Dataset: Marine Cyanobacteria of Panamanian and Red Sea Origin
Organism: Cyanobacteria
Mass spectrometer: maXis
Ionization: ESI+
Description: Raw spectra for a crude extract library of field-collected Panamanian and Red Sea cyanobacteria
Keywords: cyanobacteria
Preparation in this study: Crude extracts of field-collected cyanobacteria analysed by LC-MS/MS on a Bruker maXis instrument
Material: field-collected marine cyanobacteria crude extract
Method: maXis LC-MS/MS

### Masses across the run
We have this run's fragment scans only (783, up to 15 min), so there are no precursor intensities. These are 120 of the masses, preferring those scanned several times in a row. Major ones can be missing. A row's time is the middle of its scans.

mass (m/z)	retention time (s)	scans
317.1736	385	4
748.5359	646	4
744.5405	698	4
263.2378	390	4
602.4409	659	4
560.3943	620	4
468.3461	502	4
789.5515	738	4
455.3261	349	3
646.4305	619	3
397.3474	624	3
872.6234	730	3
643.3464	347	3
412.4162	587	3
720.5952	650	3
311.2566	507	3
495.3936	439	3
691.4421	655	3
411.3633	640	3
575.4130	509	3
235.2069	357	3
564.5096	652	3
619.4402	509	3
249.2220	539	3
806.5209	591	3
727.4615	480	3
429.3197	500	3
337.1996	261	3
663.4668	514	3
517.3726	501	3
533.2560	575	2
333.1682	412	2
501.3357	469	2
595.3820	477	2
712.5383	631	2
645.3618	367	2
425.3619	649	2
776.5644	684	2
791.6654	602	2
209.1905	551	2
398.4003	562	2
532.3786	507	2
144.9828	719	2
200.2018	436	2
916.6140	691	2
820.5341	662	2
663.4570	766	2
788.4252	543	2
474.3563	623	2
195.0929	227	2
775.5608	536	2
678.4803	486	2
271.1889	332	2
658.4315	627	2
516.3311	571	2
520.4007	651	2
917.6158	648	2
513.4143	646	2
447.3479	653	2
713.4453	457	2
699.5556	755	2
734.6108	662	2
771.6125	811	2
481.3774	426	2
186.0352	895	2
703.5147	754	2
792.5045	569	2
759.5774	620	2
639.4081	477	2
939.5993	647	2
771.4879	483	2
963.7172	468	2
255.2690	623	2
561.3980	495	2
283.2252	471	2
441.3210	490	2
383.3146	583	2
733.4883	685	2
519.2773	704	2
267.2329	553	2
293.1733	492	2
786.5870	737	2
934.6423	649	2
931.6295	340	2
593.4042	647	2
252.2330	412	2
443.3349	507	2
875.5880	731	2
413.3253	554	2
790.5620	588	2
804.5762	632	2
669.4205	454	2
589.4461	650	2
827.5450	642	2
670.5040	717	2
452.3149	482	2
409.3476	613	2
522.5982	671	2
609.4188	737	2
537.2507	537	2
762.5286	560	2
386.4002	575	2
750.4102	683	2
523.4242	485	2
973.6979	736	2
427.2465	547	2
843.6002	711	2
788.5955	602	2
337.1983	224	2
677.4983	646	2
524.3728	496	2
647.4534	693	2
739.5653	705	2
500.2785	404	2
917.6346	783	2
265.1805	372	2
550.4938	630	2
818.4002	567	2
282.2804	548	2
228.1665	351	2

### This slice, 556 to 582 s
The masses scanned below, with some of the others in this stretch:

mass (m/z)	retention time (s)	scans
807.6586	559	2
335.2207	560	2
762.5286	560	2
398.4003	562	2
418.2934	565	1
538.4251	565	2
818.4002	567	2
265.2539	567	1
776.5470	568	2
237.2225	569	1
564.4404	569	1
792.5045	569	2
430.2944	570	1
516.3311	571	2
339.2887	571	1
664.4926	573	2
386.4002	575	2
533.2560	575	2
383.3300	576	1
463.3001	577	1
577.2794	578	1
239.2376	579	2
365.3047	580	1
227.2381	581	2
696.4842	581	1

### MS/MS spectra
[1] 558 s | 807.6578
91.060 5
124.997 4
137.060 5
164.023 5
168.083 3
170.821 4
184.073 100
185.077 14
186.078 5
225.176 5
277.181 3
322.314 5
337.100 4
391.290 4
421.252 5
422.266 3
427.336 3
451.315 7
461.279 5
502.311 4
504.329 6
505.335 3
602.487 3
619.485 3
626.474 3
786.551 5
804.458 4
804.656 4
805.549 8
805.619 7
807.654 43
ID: Tentative composition C44H92N2O8P+. Confidence 0.58.
Peak formulas, by exact mass:
- 124.997 C4HN2O3+
- 137.060 C8H9O2+
- 322.314 C21H40NO+
- 451.315 C23H48O6P+
- 807.654 C44H92N2O8P+ precursor

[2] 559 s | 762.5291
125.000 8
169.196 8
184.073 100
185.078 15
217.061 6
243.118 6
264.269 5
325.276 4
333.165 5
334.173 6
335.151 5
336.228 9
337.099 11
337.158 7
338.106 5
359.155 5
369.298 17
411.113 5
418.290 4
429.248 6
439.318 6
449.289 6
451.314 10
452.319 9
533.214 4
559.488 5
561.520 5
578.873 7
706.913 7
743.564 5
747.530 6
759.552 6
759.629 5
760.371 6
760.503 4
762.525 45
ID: Ion C40H77NO10P+, likely [M+H]+ of C40H76NO10P; structure open. Confidence 0.89.
Peak formulas, by exact mass:
- 125.000 C2H6O4P+
- 169.196 C12H25+
- 217.061 C9H14O4P+
- 243.118 C19H15+
- 264.269 C18H34N+
- 325.276 C20H37O3+
- 336.228 C16H35NO4P+
- 369.298 C22H41O4+
- 439.318 C22H48O6P+
- 762.525 C40H77NO10P+ precursor

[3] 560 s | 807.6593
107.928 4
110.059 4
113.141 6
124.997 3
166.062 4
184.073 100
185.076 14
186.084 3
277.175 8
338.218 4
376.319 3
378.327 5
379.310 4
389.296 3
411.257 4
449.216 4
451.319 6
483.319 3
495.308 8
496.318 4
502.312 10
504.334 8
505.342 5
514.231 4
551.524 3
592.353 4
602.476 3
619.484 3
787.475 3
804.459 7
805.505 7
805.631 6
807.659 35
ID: Ion C44H92N2O8P+, likely [M+NH4]+ of C44H88NO8P; structure open. Confidence 0.90.
Peak formulas, by exact mass:
- 110.059 C6H8NO+
- 166.062 C5H13NO3P+
- 277.175 C12H25N2O5+
- 451.319 C23H48O6P+
- 495.308 C24H48O8P+
- 807.659 C44H92N2O8P+ precursor

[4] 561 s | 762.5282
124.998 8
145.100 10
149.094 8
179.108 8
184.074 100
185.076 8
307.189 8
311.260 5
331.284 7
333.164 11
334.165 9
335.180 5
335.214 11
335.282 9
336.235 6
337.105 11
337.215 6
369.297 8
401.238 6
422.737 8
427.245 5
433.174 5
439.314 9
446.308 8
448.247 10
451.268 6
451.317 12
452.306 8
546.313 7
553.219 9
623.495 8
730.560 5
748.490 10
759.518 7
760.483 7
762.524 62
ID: Tentative composition C40H77NO10P+. Confidence 0.84.
Peak formulas, by exact mass:
- 145.100 C11H13+
- 179.108 C11H15O2+
- 307.189 C18H27O4+
- 311.260 C19H35O3+
- 331.284 C19H39O4+
- 369.297 C22H41O4+
- 427.245 C19H40O8P+
- 448.247 C21H39NO7P+
- 451.317 C23H48O6P+
- 546.313 C27H49NO8P+
- 762.524 C40H77NO10P+ precursor

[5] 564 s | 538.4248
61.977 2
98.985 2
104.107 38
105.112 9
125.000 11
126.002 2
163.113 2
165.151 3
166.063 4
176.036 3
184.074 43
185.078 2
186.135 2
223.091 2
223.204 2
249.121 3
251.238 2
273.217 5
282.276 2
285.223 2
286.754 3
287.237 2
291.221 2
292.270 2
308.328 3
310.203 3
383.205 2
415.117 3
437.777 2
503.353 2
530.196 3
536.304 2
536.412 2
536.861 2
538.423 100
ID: Tentatively the lipid LPC O-20:0 (C28H60NO6P, [M+H]+). Confidence 0.65.
Peak formulas, by exact mass:
- 98.985 H4O4P+
- 104.107 C5H14NO+
- 125.000 C2H6O4P+
- 163.113 C11H15O+
- 166.063 C5H13NO3P+
- 223.204 C15H27O+
- 285.223 C20H29O+
- 287.237 C20H31O+
- 308.328 C21H42N+
- 538.423 C28H61NO6P+ precursor

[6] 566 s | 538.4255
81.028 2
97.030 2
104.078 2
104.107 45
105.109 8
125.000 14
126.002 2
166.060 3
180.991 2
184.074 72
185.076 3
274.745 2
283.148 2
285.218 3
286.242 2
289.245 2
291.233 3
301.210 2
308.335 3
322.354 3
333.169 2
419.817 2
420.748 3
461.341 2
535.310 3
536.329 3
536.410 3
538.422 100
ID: Tentatively the lipid LPC O-20:0 (C28H60NO6P, [M+H]+). Confidence 0.66.
Peak formulas, by exact mass:
- 104.107 C5H14NO+
- 125.000 C2H6O4P+
- 538.422 C28H61NO6P+ precursor

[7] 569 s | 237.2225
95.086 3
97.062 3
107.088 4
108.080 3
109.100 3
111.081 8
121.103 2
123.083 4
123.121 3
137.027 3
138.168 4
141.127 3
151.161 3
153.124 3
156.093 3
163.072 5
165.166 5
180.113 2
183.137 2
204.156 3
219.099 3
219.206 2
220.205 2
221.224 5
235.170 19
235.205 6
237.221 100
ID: Tentative composition C16H29O+. A better scan would help confirm this.

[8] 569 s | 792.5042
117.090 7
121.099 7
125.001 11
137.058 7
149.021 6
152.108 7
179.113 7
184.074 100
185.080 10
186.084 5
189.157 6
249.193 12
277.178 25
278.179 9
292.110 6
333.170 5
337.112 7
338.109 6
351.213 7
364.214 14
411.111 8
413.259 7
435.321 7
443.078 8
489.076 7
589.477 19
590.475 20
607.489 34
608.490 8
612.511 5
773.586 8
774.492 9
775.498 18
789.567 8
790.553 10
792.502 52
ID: Tentatively the lipid PS 34:2;O2 (C40H74NO12P, [M+H]+). Confidence 0.58.
Peak formulas, by exact mass:
- 117.090 C6H13O2+
- 125.001 C2H6O4P+
- 137.058 C8H9O2+
- 152.108 C9H14NO+
- 185.080 C9H13O4+
- 277.178 C17H25O3+
- 364.214 C20H30NO5+
- 612.511 C36H71NO4P+
- 774.492 C40H73NO11P+
- 792.502 C40H75NO12P+ precursor

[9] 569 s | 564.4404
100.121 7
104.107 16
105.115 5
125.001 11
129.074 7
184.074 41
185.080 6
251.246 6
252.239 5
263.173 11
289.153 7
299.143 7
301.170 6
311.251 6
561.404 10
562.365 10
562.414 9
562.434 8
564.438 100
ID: Tentative composition C30H63NO6P+.

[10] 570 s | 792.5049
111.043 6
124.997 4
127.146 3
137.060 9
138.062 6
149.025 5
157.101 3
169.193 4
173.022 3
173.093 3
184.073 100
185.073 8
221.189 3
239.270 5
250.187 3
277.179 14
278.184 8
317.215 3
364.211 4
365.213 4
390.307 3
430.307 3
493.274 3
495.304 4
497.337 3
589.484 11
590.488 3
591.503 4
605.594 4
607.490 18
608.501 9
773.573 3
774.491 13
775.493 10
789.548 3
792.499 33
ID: Probably PS 34:2;O2, C40H74NO12P, as [M+H]+. Confidence 0.82.
Peak formulas, by exact mass:
- 111.043 C6H7O2+
- 137.060 C8H9O2+
- 149.025 C8H5O3+
- 277.179 C17H25O3+
- 589.484 C37H65O5+
- 608.501 C33H71NO6P+
- 774.491 C40H73NO11P+
- 792.499 C40H75NO12P+ precursor

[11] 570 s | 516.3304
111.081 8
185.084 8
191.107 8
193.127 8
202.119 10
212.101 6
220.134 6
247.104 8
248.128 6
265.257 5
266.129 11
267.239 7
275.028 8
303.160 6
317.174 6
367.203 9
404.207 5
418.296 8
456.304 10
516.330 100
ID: Ion C28H47NNaO6+, likely [M+Na]+ of C28H47NO6; structure open. A better scan would help confirm this. Confidence 0.80.
Peak formulas, by exact mass:
- 111.081 C7H11O+
- 191.107 C12H15O2+
- 202.119 C11H17NNaO+
- 220.134 C13H18NO2+
- 404.207 C20H31NNaO6+
- 456.304 C26H43NNaO4+
- 516.330 C28H47NNaO6+ precursor

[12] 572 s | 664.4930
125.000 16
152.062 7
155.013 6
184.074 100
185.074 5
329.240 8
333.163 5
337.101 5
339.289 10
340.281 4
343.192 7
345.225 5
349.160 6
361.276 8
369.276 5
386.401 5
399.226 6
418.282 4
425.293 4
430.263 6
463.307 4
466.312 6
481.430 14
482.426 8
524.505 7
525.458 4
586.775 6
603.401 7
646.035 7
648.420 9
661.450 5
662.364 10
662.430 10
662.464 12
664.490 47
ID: Ion C35H71NO8P+, likely [M+H]+ of C35H70NO8P; structure open. Confidence 0.75. Likely class: Glycerophospholipids.
Peak formulas, by exact mass:
- 125.000 C2H6O4P+
- 339.289 C21H39O3+
- 369.276 C18H42O5P+
- 386.401 C24H52NO2+
- 481.430 C30H57O4+
- 524.505 C33H66NO3+
- 664.490 C35H71NO8P+ precursor

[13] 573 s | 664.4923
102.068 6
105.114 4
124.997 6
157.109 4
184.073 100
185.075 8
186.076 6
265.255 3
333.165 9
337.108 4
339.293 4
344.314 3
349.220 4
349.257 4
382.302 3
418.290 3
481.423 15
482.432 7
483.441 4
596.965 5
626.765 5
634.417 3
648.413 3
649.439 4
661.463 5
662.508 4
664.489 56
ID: Ion C35H71NO8P+, likely [M+H]+ of C35H70NO8P; structure open. Confidence 0.75.
Peak formulas, by exact mass:
- 482.432 C33H56NO+
- 483.441 C30H59O4+
- 664.489 C35H71NO8P+ precursor

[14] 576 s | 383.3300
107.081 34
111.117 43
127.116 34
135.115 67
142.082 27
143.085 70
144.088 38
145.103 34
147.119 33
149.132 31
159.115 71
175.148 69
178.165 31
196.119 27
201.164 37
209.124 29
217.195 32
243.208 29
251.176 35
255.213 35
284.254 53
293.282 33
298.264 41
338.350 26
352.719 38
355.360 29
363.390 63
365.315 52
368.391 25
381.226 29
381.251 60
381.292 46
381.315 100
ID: Tentative composition C27H43O+.

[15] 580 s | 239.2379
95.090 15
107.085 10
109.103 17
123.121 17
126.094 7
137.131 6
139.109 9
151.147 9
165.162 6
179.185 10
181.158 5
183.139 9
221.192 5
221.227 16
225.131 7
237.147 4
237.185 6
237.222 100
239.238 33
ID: Ion C16H31O+, likely [M+H]+ of C16H30O; structure open.

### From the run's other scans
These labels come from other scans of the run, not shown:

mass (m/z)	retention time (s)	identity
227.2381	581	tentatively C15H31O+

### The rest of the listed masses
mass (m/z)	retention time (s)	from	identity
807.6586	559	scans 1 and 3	probably C44H88NO8P [M+NH4]+
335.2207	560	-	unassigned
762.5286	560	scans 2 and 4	probably C40H76NO10P [M+H]+
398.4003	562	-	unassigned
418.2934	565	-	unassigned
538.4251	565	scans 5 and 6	tentatively LPC O-20:0, C28H60NO6P [M+H]+
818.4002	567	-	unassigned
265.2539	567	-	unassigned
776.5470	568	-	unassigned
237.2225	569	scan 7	tentatively C16H29O+
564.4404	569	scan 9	tentatively C30H63NO6P+
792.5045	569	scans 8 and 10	likely PS 34:2;O2, C40H74NO12P [M+H]+
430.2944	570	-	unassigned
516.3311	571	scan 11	probably C28H47NO6 [M+Na]+
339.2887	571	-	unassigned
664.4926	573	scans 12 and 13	probably C35H70NO8P [M+H]+
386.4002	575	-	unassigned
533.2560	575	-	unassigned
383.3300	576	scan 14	tentatively C27H43O+
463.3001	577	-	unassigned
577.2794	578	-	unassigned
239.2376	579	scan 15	probably C16H30O [M+H]+
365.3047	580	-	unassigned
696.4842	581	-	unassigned